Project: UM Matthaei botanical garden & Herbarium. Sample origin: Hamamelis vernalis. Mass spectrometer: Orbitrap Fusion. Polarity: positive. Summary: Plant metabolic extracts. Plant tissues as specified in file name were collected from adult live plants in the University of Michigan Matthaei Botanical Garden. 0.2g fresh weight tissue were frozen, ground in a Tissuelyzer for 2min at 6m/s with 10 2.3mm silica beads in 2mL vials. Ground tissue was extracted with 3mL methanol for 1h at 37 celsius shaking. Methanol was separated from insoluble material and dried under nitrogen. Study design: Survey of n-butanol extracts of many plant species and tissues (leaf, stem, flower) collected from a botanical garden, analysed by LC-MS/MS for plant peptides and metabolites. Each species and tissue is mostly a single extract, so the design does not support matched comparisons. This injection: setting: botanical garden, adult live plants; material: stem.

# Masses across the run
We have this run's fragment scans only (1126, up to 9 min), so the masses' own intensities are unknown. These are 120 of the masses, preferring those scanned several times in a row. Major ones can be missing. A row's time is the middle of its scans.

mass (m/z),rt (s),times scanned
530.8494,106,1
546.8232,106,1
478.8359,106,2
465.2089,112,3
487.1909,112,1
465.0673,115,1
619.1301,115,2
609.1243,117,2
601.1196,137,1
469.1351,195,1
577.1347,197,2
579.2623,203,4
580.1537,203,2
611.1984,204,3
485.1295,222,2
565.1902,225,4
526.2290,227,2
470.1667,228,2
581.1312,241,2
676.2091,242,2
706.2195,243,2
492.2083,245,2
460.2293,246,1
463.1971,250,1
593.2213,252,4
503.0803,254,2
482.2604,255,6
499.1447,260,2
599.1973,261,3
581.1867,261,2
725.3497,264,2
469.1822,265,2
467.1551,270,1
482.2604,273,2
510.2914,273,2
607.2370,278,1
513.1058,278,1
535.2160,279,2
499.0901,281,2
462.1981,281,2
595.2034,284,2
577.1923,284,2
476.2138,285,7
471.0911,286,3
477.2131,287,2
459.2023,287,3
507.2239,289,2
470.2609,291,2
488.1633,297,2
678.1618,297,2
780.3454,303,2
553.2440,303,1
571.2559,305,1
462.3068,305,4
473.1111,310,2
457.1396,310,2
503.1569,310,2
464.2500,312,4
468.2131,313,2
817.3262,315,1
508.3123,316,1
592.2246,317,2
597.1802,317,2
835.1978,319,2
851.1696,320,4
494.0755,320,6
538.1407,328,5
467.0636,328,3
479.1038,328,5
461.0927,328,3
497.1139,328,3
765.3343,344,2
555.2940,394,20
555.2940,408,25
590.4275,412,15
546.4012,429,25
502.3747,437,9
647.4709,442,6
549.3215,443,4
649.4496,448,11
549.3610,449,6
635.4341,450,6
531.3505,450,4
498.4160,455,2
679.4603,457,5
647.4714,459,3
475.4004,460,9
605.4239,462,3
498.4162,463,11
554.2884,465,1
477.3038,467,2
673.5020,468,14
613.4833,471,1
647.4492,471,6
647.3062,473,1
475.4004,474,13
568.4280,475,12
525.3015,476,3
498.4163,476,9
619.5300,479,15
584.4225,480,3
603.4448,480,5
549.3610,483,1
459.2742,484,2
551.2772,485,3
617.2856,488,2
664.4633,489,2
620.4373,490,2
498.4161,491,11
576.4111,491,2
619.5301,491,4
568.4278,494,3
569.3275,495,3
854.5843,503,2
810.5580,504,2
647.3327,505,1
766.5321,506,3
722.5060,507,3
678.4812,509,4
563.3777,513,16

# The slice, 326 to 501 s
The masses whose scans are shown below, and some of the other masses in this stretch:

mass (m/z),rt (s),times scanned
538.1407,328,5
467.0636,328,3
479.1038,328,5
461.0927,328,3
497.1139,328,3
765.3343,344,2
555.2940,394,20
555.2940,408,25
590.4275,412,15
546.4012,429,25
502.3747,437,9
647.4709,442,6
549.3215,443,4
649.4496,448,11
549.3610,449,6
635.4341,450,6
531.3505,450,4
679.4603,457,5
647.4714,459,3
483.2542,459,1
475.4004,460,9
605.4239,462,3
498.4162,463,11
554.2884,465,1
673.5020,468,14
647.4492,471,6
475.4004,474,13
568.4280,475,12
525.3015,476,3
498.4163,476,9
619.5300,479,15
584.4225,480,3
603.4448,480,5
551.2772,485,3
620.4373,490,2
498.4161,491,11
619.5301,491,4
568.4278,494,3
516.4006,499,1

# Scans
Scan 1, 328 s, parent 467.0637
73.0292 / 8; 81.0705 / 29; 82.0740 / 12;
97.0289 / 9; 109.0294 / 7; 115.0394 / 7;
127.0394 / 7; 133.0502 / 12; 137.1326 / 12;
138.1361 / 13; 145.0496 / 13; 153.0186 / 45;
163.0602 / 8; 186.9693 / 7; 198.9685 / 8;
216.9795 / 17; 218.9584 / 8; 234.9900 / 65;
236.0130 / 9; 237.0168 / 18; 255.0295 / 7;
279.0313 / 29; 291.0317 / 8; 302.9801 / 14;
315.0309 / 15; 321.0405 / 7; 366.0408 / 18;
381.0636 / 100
Losses from the precursor: C3H2O3 to 381.0636. By mass alone: 137.1326 C10H17+, 127.0394 C6H7O3+, 115.0394 C5H7O3+, 97.0289 C5H5O2+, 81.0705 C6H9+, 73.0292 C3H5O2+.

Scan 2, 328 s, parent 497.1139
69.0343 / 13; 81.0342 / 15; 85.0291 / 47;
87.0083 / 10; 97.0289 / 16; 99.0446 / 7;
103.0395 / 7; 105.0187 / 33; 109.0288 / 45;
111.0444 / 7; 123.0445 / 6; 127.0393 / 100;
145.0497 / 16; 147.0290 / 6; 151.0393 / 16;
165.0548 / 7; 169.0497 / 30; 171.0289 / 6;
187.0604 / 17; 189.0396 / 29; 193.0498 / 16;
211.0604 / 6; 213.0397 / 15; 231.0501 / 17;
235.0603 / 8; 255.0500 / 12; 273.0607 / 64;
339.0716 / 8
Tentative composition C18H25O16+. (p = 0.77).
Assigned peaks: 69.0343 C4H5O+ | 81.0342 C5H5O+ | 85.0291 C4H5O2+ | 87.0083 C3H3O3+ | 97.0289 C5H5O2+ | 99.0446 C5H7O2+ | 103.0395 C4H7O3+ | 105.0187 C3H5O4+ | 109.0288 C6H5O2+ | 111.0444 C6H7O2+ | 123.0445 C7H7O2+ | 127.0393 C6H7O3+ | 145.0497 C6H9O4+ | 147.0290 C5H7O5+ | 151.0393 C8H7O3+ | 165.0548 C9H9O3+ | 169.0497 C8H9O4+ | 171.0289 C7H7O5+ | 187.0604 C8H11O5+ | 189.0396 C7H9O6+ | 193.0498 C10H9O4+ | 211.0604 C10H11O5+ | 213.0397 C9H9O6+ | 231.0501 C9H11O7+ | 235.0603 C12H11O5+ | 255.0500 C11H11O7+ | 273.0607 C11H13O8+ | 339.0716 C15H15O9+

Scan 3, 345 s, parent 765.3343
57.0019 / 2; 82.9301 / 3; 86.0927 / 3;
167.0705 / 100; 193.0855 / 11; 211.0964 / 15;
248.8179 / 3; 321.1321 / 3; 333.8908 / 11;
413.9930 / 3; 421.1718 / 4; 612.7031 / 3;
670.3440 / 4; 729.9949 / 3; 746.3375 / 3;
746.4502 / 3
Tentative composition C38H53O16+. Another ion of the same compound would help confirm this. (p = 0.64).
Assigned peaks: 167.0705 C9H11O3+ | 193.0855 C11H13O3+ | 211.0964 C11H15O4+ | 421.1718 C18H29O11+

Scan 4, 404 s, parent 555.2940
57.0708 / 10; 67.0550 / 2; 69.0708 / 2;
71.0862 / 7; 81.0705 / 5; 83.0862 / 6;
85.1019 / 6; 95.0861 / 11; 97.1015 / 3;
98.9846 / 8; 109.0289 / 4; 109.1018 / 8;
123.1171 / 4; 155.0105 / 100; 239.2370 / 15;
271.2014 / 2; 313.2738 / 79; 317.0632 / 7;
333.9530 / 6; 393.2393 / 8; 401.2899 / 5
Tentatively the lipid LPI 16:0 (C25H49O12P, [M+H-H2O]+). (p = 0.68).
Assigned peaks: 57.0708 C4H9+ | 71.0862 C5H11+ | 81.0705 C6H9+ | 83.0862 C6H11+ | 85.1019 C6H13+ | 95.0861 C7H11+ | 98.9846 H4O4P+ | 109.1018 C8H13+ | 155.0105 C3H8O5P+ | 239.2370 C16H31O+ | 313.2738 C19H37O3+ | 317.0632 C9H18O10P+ | 393.2393 C19H38O6P+ | 401.2899 C22H41O6+

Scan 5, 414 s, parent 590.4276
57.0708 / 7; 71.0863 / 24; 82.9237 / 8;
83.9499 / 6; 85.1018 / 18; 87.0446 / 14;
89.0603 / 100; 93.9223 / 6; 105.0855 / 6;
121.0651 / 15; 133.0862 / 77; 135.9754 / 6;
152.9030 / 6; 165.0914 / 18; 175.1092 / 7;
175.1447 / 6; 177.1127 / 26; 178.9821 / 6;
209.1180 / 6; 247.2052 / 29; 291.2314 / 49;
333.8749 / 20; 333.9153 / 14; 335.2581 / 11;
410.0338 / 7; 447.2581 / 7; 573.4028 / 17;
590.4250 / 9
Tentatively CCCCCCCCCc1ccc(OCCOCCOCCOCCOCCOCCOCCOCCO)cc1 or a related isomer (C31H56O9, [M+NH4]+). (p = 0.52). Class: Phenol ethers.
Assigned peaks: 57.0708 C4H9+ | 71.0863 C5H11+ | 85.1018 C6H13+ | 87.0446 C4H7O2+ | 121.0651 C8H9O+ | 165.0914 C10H13O2+ | 178.9821 C4H3O8+ | 209.1180 C12H17O3+ | 247.2052 C17H27O+ | 291.2314 C19H31O2+ | 447.2581 C22H39O9+ | 573.4028 C31H57O9+ | 590.4250 C31H60NO9+ precursor
Chance of each structure for C31H56O9 [M+NH4]+: CCCCCCCCCc1ccc(OCCOCCOCCOCCOCCOCCOCCOCCO)cc1, p=42% | CCCCCCC(C)(C)c1ccc(OCCOCCOCCOCCOCCOCCOCCOCCO)cc1, p=7% | CCC(C)CCC(CC)c1ccc(OCCOCCOCCOCCOCCOCCOCCOCCO)cc1, p=3% | other, p=48%

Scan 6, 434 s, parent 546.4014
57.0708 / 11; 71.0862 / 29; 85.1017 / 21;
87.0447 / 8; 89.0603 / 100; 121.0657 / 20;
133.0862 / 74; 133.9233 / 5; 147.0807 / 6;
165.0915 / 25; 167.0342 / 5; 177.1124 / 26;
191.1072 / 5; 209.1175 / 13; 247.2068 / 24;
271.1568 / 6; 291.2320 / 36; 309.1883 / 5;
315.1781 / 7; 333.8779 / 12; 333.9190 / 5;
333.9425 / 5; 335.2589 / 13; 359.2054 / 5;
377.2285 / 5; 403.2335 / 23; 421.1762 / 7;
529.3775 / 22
Tentatively CCCCCCCCCc1ccc(OCCOCCOCCOCCOCCOCCOCCO)cc1 or a related isomer (C29H52O8, [M+NH4]+). (p = 0.52). Class: Benzene and substituted derivatives.
Assigned peaks: 57.0708 C4H9+ | 71.0862 C5H11+ | 85.1017 C6H13+ | 87.0447 C4H7O2+ | 121.0657 C8H9O+ | 147.0807 C10H11O+ | 165.0915 C10H13O2+ | 167.0342 C8H7O4+ | 191.1072 C12H15O2+ | 209.1175 C12H17O3+ | 247.2068 C17H27O+ | 291.2320 C19H31O2+ | 359.2054 C18H31O7+ | 403.2335 C20H35O8+
Chance of each structure for C29H52O8 [M+NH4]+: CCCCCCCCCc1ccc(OCCOCCOCCOCCOCCOCCOCCO)cc1, p=21% | CCCCCCC(C)(C)c1ccc(OCCOCCOCCOCCOCCOCCOCCO)cc1, p=18% | other, p=61%

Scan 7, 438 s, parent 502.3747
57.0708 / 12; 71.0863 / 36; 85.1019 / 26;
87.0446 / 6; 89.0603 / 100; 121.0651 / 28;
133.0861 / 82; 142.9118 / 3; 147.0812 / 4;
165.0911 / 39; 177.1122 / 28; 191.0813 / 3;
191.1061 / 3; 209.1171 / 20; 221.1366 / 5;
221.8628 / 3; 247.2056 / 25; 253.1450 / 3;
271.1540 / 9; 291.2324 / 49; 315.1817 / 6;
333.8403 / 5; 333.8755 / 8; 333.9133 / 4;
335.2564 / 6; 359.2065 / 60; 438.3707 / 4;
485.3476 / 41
C27H52NO7+; most likely C27H48O7 as [M+NH4]+. No structure assigned. (p = 0.98). Class: Benzene and substituted derivatives.
Assigned peaks: 57.0708 C4H9+ | 71.0863 C5H11+ | 85.1019 C6H13+ | 87.0446 C4H7O2+ | 121.0651 C8H9O+ | 147.0812 C10H11O+ | 165.0911 C10H13O2+ | 209.1171 C12H17O3+ | 247.2056 C17H27O+ | 271.1540 C14H23O5+ | 315.1817 C16H27O6+ | 359.2065 C18H31O7+ | 485.3476 C27H49O7+
Chance of each structure for C27H48O7 [M+NH4]+: CCCCCCC(C)(C)c1ccc(OCCOCCOCCOCCOCCOCCO)cc1, p=21% | CCCCCCCCCc1ccc(OCCOCCOCCOCCOCCOCCO)cc1, p=14% | other, p=65%

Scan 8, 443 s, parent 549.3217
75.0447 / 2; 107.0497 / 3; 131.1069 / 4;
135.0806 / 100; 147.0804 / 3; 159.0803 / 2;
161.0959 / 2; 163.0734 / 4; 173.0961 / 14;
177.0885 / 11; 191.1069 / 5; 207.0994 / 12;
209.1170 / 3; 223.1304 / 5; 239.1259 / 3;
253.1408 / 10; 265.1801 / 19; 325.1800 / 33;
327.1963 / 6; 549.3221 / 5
Tentative composition C34H45O6+. (p = 0.54).
Assigned peaks: 135.0806 C9H11O+ | 173.0961 C12H13O+ | 191.1069 C12H15O2+ | 265.1801 C16H25O3+ | 325.1800 C21H25O3+ | 327.1963 C21H27O3+ | 549.3221 C34H45O6+ precursor

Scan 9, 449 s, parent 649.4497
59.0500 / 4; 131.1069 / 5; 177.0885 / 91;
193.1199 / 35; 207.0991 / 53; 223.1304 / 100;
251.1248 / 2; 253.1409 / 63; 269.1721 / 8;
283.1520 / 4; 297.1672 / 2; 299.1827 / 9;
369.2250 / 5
Tentative formulas, best first: C32H66NaO11+ 0.28.

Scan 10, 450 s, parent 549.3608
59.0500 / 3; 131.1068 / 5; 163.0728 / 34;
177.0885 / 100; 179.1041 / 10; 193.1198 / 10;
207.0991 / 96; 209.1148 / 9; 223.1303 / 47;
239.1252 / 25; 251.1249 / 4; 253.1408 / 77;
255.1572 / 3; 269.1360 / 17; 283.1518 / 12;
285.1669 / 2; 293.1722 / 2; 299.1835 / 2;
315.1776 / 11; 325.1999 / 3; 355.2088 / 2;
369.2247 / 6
By mass alone: 131.1068 C7H15O2+. Tentative formulas, best first: C26H54NaO10+ 0.12.

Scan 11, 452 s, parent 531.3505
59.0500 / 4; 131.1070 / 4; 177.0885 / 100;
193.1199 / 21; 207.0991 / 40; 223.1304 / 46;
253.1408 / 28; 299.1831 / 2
Tentative formulas, best first: C26H52NaO9+ 0.30.

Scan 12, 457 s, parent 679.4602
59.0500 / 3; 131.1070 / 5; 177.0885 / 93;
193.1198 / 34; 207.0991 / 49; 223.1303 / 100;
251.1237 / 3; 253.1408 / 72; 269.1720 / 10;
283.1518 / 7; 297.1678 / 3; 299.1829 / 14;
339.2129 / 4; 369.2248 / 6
[M+Na]+ of C33H68O12, probably PPG (11), CC(O)COC(C)COC(C)COC(C)COC(C)COC(C)COC(C)COC(C)COC(C)COC(C)COC(C)CO. (p = 0.82). Class: Organooxygen compounds. Another ion of the same compound would help confirm this.
Assigned peaks: 131.1070 C7H15O2+ | 269.1720 C13H26NaO4+ | 299.1829 C14H28NaO5+

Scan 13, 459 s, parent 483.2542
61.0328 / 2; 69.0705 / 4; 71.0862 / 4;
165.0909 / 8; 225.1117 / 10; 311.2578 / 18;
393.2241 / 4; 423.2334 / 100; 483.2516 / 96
Losses from the precursor: C2H4O2 to 423.2334. Tentative formulas, best first: C20H39N2O11+ 0.51. Assuming C20H39N2O11+: fragments: 423.2334 C18H35N2O9+, 393.2241 C17H33N2O8+, 311.2578 C19H35O3+, 225.1117 C12H17O4+, 165.0909 C10H13O2+.

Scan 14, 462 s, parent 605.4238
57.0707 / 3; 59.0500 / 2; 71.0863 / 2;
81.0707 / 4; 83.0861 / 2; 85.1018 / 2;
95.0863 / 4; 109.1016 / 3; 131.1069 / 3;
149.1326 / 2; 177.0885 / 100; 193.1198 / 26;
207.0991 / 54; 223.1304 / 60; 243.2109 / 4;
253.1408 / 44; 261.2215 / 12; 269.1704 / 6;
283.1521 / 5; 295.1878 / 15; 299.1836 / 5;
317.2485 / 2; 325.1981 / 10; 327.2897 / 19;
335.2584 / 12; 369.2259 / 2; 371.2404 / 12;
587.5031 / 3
Tentative formulas, best first: C30H62NaO10+ 0.13.

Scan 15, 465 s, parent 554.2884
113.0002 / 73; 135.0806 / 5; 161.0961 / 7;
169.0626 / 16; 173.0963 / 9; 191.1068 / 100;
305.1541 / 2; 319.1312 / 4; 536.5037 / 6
Tentative composition C28H45NO8P+. (p = 0.54).
Assigned peaks: 113.0002 CH6O4P+ | 135.0806 C9H11O+ | 161.0961 C11H13O+ | 169.0626 C5H14O4P+ | 173.0963 C12H13O+ | 191.1068 C12H15O2+

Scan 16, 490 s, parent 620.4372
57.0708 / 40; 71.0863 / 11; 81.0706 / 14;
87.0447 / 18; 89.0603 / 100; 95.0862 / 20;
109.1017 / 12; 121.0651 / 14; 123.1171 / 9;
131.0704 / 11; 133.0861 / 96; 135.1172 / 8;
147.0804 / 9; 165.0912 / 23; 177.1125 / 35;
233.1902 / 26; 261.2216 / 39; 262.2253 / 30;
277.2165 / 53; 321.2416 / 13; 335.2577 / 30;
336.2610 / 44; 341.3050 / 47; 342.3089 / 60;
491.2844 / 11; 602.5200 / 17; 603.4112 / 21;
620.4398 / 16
C32H62NO10+; most likely C32H58O10 as [M+NH4]+. No structure assigned. (p = 0.96).
Assigned peaks: 57.0708 C4H9+ | 71.0863 C5H11+ | 81.0706 C6H9+ | 87.0447 C4H7O2+ | 89.0603 C4H9O2+ | 95.0862 C7H11+ | 109.1017 C8H13+ | 121.0651 C8H9O+ | 123.1171 C9H15+ | 131.0704 C6H11O3+ | 133.0861 C6H13O3+ | 135.1172 C10H15+ | 147.0804 C10H11O+ | 165.0912 C10H13O2+ | 177.1125 C8H17O4+ | 233.1902 C16H25O+ | 261.2216 C18H29O+ | 277.2165 C18H29O2+ | 321.2416 C20H33O3+ | 335.2577 C21H35O3+ | 341.3050 C21H41O3+ | 491.2844 C24H43O10+ | 603.4112 C32H59O10+ | 620.4398 C32H62NO10+ precursor
Chance of each structure for C32H58O10 [M+NH4]+: Igepal CA, CC(C)(C)CC(C)(C)c1ccc(OCCOCCOCCOCCOCCOCCOCCOCCOCCO)cc1, p=22% | CCCCCCCCc1ccc(OCCOCCOCCOCCOCCOCCOCCOCCOCCO)cc1, p=10% | other, p=68%

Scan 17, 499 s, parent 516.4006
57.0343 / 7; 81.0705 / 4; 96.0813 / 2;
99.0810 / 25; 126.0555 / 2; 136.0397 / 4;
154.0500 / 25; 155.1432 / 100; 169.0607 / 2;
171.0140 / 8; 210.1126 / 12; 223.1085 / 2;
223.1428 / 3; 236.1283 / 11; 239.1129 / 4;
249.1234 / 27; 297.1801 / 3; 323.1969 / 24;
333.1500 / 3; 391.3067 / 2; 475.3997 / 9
By mass alone: 155.1432 C10H19O+, 154.0500 C7H8NO3+, 99.0810 C6H11O+, 57.0343 C3H5O+. Tentative formulas, best first: C27H54N3O6+ 0.38.

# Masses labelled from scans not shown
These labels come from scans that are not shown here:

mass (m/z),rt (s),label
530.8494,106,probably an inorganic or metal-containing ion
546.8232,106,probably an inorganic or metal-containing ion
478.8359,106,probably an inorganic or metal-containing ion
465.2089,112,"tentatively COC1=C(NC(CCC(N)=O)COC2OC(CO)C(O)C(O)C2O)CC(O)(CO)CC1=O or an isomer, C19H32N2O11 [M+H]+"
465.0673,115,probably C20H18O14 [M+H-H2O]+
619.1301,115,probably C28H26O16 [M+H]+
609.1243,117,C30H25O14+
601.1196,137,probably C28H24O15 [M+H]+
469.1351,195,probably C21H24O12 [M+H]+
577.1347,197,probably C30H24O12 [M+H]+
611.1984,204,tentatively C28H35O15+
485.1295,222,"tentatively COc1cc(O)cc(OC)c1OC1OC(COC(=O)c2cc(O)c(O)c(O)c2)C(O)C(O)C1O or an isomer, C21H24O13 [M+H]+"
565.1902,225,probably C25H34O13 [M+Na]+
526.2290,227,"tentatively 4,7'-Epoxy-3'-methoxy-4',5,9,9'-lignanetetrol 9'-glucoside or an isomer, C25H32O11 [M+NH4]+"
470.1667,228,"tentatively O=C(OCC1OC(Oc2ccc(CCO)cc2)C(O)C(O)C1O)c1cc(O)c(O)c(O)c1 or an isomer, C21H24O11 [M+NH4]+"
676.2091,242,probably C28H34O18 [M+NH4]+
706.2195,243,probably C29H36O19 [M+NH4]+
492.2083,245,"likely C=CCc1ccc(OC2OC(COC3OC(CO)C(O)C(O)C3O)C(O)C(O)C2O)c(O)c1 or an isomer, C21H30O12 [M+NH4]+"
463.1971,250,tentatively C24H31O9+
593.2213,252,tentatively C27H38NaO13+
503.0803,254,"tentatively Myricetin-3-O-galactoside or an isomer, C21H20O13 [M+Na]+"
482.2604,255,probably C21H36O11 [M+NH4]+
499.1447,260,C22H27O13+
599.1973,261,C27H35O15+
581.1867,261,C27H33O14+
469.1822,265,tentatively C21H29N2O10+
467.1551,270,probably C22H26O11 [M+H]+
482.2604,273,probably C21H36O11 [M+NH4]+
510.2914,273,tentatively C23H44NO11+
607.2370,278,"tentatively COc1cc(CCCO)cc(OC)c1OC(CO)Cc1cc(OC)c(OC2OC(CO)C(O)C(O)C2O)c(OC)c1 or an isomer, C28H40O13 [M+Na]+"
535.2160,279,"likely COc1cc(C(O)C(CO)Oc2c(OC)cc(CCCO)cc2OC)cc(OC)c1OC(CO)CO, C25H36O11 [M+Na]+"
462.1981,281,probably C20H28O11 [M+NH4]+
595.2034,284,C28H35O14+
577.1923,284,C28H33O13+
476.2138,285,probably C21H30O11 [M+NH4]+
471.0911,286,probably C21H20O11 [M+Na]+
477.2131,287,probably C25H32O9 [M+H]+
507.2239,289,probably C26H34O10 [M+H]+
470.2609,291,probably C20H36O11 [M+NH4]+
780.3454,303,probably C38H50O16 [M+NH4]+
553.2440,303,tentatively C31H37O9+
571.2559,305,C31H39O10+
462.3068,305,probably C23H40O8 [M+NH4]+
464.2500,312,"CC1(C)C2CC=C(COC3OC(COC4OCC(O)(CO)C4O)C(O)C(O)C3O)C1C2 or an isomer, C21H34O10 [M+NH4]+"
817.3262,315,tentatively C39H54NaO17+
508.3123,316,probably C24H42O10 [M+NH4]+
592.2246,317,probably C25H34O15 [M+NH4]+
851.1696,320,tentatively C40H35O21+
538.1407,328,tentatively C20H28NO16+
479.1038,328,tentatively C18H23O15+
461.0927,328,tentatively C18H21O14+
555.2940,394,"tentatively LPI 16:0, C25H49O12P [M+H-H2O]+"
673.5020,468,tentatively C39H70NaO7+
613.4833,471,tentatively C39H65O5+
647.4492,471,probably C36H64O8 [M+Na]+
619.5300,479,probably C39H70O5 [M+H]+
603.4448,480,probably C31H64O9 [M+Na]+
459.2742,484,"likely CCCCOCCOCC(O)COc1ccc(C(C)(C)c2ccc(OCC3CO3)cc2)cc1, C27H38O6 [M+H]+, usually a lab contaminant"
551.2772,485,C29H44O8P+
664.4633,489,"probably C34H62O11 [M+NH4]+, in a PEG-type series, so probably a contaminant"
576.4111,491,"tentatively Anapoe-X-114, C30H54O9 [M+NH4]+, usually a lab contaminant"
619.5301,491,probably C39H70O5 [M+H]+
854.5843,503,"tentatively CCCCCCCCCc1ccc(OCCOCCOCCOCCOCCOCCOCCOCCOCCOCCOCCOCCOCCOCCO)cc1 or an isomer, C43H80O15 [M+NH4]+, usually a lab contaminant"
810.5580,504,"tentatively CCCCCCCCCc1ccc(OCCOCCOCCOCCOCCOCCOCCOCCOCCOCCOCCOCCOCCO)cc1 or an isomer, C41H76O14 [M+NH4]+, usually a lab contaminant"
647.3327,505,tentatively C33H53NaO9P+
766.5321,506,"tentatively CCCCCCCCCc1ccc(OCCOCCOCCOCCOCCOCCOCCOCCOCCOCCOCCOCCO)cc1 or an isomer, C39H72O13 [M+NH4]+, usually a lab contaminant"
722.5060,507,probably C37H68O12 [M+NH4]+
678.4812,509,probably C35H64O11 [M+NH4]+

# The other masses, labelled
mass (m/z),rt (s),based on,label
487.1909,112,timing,probably [M+Na]+ of the molecule that gives 465.2089 (C19H32N2O11)
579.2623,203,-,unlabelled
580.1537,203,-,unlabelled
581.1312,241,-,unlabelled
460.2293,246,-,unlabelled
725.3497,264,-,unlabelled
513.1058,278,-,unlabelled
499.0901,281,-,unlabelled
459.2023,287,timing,probably [M+H-H2O]+ of the molecule that gives 477.2131 (C25H32O9)
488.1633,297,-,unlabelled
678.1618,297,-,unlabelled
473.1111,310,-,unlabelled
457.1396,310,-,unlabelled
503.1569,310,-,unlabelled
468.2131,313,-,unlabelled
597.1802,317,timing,probably [M+Na]+ of the molecule that gives 592.2246 (C25H34O15)
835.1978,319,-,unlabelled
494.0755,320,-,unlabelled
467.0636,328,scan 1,unlabelled
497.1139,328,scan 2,tentatively C18H25O16+
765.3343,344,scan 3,tentatively C38H53O16+
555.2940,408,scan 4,"tentatively LPI 16:0, C25H49O12P [M+H-H2O]+"
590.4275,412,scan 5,"tentatively CCCCCCCCCc1ccc(OCCOCCOCCOCCOCCOCCOCCOCCO)cc1 or an isomer, C31H56O9 [M+NH4]+, usually a lab contaminant"
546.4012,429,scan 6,"tentatively CCCCCCCCCc1ccc(OCCOCCOCCOCCOCCOCCOCCO)cc1 or an isomer, C29H52O8 [M+NH4]+, usually a lab contaminant"
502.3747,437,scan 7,probably C27H48O7 [M+NH4]+
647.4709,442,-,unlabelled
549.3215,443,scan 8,tentatively C34H45O6+
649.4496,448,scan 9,unlabelled
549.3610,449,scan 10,unlabelled
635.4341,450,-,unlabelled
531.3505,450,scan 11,unlabelled
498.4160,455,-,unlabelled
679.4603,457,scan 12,"likely PPG (11), C33H68O12 [M+Na]+, usually a lab contaminant"
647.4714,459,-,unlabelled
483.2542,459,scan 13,unlabelled
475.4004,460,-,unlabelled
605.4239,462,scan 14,unlabelled
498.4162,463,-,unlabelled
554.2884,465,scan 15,tentatively C28H45NO8P+
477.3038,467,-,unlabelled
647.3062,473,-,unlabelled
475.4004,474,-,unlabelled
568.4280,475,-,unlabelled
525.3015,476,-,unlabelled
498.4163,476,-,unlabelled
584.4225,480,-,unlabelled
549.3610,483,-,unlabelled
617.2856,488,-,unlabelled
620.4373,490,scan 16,"probably C32H58O10 [M+NH4]+, in a PEG-type series, so probably a contaminant"
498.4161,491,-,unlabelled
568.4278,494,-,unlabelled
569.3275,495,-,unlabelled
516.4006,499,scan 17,unlabelled
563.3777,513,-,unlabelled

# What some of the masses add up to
- At 112 s, 2 masses probably come from one molecule, tentatively COC1=C(NC(CCC(N)=O)COC2OC(CO)C(O)C(O)C2O)CC(O)(CO)CC1=O or an isomer (C19H32N2O11): 465.2089 [M+H]+ and 487.1909 [M+Na]+.
- At 287 s, 2 masses probably come from one molecule, C25H32O9: 477.2131 [M+H]+ and 459.2023 [M+H-H2O]+.
- At 317 s, 2 masses probably come from one molecule, C25H34O15: 592.2246 [M+NH4]+ and 597.1802 [M+Na]+.